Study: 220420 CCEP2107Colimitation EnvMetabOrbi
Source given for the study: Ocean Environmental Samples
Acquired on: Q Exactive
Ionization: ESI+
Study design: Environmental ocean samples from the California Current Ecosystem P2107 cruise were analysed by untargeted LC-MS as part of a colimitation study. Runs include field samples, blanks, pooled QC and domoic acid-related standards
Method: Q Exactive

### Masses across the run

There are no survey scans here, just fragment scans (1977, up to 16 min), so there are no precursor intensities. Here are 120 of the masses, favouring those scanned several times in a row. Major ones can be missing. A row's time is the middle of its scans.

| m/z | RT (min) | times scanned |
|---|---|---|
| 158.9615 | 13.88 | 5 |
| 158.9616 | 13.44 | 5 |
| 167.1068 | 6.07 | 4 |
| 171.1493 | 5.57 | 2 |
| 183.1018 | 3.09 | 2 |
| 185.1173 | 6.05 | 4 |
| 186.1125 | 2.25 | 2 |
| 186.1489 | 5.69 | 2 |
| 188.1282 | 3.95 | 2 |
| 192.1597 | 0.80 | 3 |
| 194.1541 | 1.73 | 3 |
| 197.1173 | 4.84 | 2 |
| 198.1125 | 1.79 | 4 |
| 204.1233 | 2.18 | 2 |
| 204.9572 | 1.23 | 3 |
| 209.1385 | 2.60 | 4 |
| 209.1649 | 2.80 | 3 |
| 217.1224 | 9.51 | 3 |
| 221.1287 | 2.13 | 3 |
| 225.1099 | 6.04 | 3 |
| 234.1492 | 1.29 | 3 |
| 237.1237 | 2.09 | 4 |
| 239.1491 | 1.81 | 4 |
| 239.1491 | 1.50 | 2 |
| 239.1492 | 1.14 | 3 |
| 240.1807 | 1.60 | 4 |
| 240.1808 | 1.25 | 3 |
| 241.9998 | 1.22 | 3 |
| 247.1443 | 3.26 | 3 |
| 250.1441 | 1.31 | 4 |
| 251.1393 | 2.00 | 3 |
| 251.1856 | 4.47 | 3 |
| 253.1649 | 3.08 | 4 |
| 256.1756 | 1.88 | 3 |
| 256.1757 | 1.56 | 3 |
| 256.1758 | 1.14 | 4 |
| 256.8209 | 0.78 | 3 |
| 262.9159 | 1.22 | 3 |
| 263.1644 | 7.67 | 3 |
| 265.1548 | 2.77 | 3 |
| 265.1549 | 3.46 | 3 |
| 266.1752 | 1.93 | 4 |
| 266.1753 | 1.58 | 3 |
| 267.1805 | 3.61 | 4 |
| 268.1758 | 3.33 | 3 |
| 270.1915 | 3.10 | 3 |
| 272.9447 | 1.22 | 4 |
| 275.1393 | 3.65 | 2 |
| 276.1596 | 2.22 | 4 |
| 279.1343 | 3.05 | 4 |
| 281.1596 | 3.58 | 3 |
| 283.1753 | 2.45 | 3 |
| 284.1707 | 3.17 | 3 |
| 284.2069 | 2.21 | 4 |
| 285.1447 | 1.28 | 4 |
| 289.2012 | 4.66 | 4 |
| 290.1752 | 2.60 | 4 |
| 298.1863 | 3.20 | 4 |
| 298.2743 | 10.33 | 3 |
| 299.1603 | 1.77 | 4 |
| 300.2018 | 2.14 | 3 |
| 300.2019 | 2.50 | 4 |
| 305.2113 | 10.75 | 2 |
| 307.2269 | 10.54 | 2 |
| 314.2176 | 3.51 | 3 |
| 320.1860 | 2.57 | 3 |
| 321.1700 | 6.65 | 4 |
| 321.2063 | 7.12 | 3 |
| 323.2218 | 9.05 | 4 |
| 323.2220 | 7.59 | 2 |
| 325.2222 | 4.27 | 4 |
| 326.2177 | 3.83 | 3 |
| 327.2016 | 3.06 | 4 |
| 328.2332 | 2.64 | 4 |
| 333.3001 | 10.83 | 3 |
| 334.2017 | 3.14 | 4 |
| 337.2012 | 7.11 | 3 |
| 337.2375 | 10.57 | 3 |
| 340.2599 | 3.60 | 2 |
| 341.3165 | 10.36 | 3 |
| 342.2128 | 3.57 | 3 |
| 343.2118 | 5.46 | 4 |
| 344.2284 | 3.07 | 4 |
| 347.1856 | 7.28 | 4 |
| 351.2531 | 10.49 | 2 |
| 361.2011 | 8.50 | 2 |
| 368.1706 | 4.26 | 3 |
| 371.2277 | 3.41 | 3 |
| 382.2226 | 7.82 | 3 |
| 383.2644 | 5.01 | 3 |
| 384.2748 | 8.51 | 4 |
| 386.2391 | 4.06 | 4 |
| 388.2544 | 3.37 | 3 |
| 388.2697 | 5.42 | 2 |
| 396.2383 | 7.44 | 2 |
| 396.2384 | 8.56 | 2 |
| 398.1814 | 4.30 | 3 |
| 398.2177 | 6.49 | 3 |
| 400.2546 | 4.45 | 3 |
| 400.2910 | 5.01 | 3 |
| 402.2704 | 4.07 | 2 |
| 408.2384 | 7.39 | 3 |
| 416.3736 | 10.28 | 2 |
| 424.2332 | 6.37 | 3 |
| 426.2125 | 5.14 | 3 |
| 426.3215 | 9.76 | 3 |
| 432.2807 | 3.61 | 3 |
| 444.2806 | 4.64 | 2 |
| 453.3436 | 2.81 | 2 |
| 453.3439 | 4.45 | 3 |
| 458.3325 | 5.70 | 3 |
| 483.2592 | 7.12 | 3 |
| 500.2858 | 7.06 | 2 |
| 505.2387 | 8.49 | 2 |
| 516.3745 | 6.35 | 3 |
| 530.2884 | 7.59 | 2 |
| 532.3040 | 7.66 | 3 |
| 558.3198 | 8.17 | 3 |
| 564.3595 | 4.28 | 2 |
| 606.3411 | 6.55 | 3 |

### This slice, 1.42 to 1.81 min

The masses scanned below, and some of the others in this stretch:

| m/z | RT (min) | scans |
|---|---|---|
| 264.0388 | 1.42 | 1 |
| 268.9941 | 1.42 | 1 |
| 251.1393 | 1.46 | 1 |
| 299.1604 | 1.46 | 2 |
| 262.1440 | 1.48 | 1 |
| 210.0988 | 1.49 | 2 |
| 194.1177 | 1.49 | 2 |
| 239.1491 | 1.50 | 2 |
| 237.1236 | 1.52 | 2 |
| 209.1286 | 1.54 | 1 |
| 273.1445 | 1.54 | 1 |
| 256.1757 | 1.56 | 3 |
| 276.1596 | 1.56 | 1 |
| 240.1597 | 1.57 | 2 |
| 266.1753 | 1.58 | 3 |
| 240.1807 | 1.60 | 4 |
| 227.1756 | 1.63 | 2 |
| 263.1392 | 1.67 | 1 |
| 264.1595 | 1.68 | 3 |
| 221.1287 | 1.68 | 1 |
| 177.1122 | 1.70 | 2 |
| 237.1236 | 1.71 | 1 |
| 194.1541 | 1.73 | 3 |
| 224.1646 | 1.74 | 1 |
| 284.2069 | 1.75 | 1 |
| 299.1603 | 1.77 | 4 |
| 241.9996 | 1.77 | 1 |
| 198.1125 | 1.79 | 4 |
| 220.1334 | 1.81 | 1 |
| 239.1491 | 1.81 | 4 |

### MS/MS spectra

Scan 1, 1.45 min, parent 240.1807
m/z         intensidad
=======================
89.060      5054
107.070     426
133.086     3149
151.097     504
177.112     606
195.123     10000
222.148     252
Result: Likely 3,6,9,12-Tetraoxatetradecan-1-ol, CCOCCOCCOCCOCCO (C10H22O5, [M+NH4]+). (p = 0.73).
Fragment ions:
- 89.060: C4H9O2+
- 107.070: C4H11O3+ (piece *OCCOCCO)
- 151.097: C6H15O4+ (piece *OCCOCCOCCO)
- 177.112: C8H17O4+
- 195.123: C8H19O5+
Ranked candidates for C10H22O5 [M+NH4]+:
- 3,6,9,12-Tetraoxatetradecan-1-ol, CCOCCOCCOCCOCCO (0.73)
- none of these (0.27)

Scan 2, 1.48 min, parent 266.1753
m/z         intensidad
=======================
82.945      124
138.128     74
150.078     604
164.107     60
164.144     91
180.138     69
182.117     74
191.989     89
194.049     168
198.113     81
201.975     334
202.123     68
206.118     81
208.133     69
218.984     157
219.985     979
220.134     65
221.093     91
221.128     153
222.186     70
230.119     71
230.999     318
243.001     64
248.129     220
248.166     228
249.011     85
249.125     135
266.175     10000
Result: Tentative composition C15H24NO3+.

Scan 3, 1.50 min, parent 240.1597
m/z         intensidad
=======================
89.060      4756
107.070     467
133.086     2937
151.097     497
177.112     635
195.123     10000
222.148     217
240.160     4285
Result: Tentative composition C13H22NO3+. This scan alone may not settle the call.

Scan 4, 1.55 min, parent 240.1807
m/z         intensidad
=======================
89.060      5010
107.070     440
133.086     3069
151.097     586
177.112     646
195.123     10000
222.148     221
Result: Likely 3,6,9,12-Tetraoxatetradecan-1-ol, CCOCCOCCOCCOCCO (C10H22O5, [M+NH4]+). (p = 0.73).
Fragment ions:
- 89.060: C4H9O2+
- 107.070: C4H11O3+ (piece *OCCOCCO)
- 151.097: C6H15O4+ (piece *OCCOCCOCCO)
- 177.112: C8H17O4+
- 195.123: C8H19O5+
Ranked candidates for C10H22O5 [M+NH4]+:
- 3,6,9,12-Tetraoxatetradecan-1-ol, CCOCCOCCOCCOCCO (0.73)
- none of these (0.27)

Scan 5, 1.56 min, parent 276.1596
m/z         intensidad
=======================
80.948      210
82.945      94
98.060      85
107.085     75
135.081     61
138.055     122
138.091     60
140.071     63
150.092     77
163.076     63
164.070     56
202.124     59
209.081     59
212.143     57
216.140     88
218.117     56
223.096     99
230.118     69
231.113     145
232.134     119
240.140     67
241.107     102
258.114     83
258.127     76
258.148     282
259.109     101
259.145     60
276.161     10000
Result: The ion is C16H22NO3+.

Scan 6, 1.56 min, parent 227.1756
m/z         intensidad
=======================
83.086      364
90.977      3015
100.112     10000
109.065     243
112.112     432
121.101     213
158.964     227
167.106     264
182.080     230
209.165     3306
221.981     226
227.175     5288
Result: [M+H]+ of C12H22N2O2; best candidate, uncertain: 1,8-diazacyclotetradecane-2,7-dione, O=C1CCCCC(=O)NCCCCCCN1. (p = 0.63).
Fragment ions:
- 100.112: C6H14N+
- 112.112: C7H14N+
- 209.165: C12H21N2O+
- 227.175: precursor
Ranked candidates for C12H22N2O2 [M+H]+:
- 1,8-diazacyclotetradecane-2,7-dione, O=C1CCCCC(=O)NCCCCCCN1 (0.63)
- none of these (0.37)

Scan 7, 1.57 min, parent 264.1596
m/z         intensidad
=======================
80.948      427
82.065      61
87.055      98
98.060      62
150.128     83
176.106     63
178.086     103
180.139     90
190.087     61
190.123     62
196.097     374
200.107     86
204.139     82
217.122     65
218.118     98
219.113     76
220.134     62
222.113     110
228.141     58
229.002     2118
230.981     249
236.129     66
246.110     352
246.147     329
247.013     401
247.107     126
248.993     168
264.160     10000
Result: Tentative composition C15H22NO3+.

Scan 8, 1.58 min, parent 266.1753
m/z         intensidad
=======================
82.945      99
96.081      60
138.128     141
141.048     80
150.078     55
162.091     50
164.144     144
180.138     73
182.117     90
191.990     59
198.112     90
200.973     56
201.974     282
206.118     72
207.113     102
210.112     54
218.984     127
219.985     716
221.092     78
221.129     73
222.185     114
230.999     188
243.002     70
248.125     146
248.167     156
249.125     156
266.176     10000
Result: Tentative composition C15H24NO3+.

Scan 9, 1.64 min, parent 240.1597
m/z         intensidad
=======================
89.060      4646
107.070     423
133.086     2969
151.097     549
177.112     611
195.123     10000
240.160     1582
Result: Tentative composition C13H22NO3+. This scan alone may not settle the call.

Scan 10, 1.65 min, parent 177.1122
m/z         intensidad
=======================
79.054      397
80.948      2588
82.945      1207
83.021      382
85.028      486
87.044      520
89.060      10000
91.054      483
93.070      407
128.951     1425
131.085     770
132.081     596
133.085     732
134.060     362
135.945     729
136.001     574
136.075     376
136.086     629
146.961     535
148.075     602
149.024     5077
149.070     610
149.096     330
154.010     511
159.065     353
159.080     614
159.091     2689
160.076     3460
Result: The ion is C8H17O4+.

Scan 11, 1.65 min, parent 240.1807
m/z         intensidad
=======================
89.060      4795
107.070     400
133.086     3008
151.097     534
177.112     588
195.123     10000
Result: Likely 3,6,9,12-Tetraoxatetradecan-1-ol, CCOCCOCCOCCOCCO (C10H22O5, [M+NH4]+). (p = 0.73). Class: Organooxygen compounds.
Fragment ions:
- 89.060: C4H9O2+
- 151.097: C6H15O4+ (piece *OCCOCCOCCO)
- 177.112: C8H17O4+
- 195.123: C8H19O5+
Ranked candidates for C10H22O5 [M+NH4]+:
- 3,6,9,12-Tetraoxatetradecan-1-ol, CCOCCOCCOCCOCCO (0.73)
- none of these (0.27)

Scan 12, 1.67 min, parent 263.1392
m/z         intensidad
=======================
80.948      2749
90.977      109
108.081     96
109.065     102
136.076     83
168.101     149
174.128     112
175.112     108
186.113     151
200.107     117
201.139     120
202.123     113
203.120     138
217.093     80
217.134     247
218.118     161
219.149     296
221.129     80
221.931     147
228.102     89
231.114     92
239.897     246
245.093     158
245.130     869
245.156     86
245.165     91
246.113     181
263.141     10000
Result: Precursor loses H2O to 245.130, CO2 to 219.149. No formula scored well. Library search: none.

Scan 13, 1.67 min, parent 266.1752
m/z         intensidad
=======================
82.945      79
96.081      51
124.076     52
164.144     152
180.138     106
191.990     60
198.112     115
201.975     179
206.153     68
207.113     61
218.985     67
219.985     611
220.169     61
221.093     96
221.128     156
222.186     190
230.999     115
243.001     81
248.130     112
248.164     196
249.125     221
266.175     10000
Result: Tentative composition C15H24NO3+.

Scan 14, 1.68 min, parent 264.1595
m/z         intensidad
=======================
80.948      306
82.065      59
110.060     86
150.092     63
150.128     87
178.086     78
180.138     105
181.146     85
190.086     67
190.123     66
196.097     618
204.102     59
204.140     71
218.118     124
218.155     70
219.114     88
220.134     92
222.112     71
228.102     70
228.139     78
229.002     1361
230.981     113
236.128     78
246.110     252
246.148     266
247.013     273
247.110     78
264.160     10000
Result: Tentative composition C15H22NO3+.

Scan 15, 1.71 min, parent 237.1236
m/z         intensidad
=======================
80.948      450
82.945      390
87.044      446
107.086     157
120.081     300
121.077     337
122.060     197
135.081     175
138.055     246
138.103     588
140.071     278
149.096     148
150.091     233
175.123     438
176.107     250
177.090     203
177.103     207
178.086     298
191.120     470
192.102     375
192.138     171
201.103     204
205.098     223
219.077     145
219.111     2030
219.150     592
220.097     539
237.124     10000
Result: The ion is C12H17N2O3+.

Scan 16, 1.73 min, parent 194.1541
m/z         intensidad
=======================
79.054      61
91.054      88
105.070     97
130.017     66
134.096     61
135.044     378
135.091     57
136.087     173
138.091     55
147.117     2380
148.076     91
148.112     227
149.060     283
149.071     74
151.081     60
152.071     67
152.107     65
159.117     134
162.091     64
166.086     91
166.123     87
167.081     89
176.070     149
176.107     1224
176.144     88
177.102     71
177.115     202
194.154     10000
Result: The ion is C12H20NO+. (p = 0.98).
Fragment ions:
- 105.070: C8H9+
- 147.117: C11H15+
- 148.112: C10H14N+
- 159.117: C12H15+
- 194.154: precursor

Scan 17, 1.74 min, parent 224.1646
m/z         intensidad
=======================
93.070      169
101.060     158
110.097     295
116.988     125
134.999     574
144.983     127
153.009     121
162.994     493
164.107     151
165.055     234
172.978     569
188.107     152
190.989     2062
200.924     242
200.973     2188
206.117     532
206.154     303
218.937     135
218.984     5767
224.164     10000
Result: Tentative composition C13H22NO2+.

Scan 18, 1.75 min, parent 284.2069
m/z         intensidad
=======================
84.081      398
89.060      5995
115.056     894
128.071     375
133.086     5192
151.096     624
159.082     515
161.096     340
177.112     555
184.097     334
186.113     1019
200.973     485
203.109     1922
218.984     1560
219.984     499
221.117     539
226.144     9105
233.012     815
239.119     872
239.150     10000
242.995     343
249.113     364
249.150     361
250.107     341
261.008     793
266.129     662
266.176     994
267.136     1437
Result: Tentative composition C12H30NO6+. (p = 0.52).
Fragment ions:
- 89.060: C4H9O2+
- 133.086: C6H13O3+
- 151.096: C6H15O4+
- 186.113: C9H16NO3+
- 239.150: C10H23O6+
Ranked candidates for C12H26O6 [M+NH4]+:
- 3,6,9,12,15-Pentaoxaheptadecan-1-ol, CCOCCOCCOCCOCCOCCO (0.15)
- none of these (0.85)

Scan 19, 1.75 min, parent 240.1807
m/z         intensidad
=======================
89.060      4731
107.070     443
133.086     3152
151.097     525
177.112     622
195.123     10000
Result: Likely 3,6,9,12-Tetraoxatetradecan-1-ol, CCOCCOCCOCCOCCO (C10H22O5, [M+NH4]+). (p = 0.73). Class: Organooxygen compounds.
Fragment ions:
- 89.060: C4H9O2+
- 107.070: C4H11O3+ (piece *OCCOCCO)
- 151.097: C6H15O4+ (piece *OCCOCCOCCO)
- 177.112: C8H17O4+
- 195.123: C8H19O5+
Ranked candidates for C10H22O5 [M+NH4]+:
- 3,6,9,12-Tetraoxatetradecan-1-ol, CCOCCOCCOCCOCCO (0.73)
- none of these (0.27)

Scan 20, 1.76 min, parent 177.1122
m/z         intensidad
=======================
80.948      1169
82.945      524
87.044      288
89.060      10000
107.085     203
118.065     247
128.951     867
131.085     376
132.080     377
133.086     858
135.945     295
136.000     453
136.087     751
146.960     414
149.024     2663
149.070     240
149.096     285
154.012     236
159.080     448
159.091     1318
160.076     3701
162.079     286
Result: The ion is C8H17O4+. (p = 0.91).
Fragment ions:
- 89.060: C4H9O2+
- 133.086: C6H13O3+

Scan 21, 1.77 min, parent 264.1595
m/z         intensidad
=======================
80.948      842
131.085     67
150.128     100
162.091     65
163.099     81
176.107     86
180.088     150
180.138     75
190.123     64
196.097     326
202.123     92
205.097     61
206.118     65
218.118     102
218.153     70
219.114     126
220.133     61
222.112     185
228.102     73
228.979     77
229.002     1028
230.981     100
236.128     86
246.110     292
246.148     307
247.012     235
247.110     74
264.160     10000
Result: Tentative composition C15H22NO3+.

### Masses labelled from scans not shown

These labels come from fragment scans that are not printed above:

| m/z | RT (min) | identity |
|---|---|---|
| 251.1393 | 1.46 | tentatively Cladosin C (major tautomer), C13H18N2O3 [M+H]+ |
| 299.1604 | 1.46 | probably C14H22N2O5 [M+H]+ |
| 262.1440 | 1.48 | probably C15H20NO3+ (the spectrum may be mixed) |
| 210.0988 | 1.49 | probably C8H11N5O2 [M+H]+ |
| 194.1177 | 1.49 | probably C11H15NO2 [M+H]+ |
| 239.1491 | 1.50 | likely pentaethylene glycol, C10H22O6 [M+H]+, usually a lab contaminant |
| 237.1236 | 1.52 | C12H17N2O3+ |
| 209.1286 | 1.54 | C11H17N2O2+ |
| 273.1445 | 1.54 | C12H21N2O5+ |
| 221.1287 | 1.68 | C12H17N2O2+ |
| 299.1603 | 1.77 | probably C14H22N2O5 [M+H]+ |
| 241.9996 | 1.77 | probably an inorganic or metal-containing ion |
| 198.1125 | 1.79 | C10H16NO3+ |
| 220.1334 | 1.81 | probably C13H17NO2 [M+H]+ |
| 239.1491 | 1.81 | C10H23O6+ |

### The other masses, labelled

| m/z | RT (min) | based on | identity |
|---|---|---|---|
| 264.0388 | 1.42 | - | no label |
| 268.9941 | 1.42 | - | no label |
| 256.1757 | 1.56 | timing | probably [M+NH4]+ of the molecule that gives 239.1491 (likely pentaethylene glycol), usually a lab contaminant |
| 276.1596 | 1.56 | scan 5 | probably C16H22NO3+ |
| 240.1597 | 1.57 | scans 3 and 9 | tentatively C13H22NO3+ |
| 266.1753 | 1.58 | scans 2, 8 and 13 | tentatively C15H24NO3+ |
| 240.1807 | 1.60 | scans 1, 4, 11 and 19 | likely 3,6,9,12-Tetraoxatetradecan-1-ol, C10H22O5 [M+NH4]+, usually a lab contaminant |
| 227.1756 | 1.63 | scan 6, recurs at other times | tentatively 1,8-diazacyclotetradecane-2,7-dione, C12H22N2O2 [M+H]+, usually a lab contaminant (perhaps background, or a peak's tail) |
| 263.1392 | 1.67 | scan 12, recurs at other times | no label (perhaps background, or a peak's tail) |
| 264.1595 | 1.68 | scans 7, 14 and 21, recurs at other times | tentatively C15H22NO3+ (perhaps background, or a peak's tail) |
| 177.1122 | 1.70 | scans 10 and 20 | probably C8H17O4+ |
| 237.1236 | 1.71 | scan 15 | probably C12H17N2O3+ |
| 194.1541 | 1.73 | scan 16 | C12H20NO+ |
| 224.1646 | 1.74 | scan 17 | tentatively C13H22NO2+ |
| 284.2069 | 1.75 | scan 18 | tentatively C12H30NO6+ |

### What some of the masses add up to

- At 1.50 min, 2 masses probably come from one molecule, likely pentaethylene glycol (C10H22O6), usually a lab contaminant: 239.1491 [M+H]+ and 256.1757 [M+NH4]+.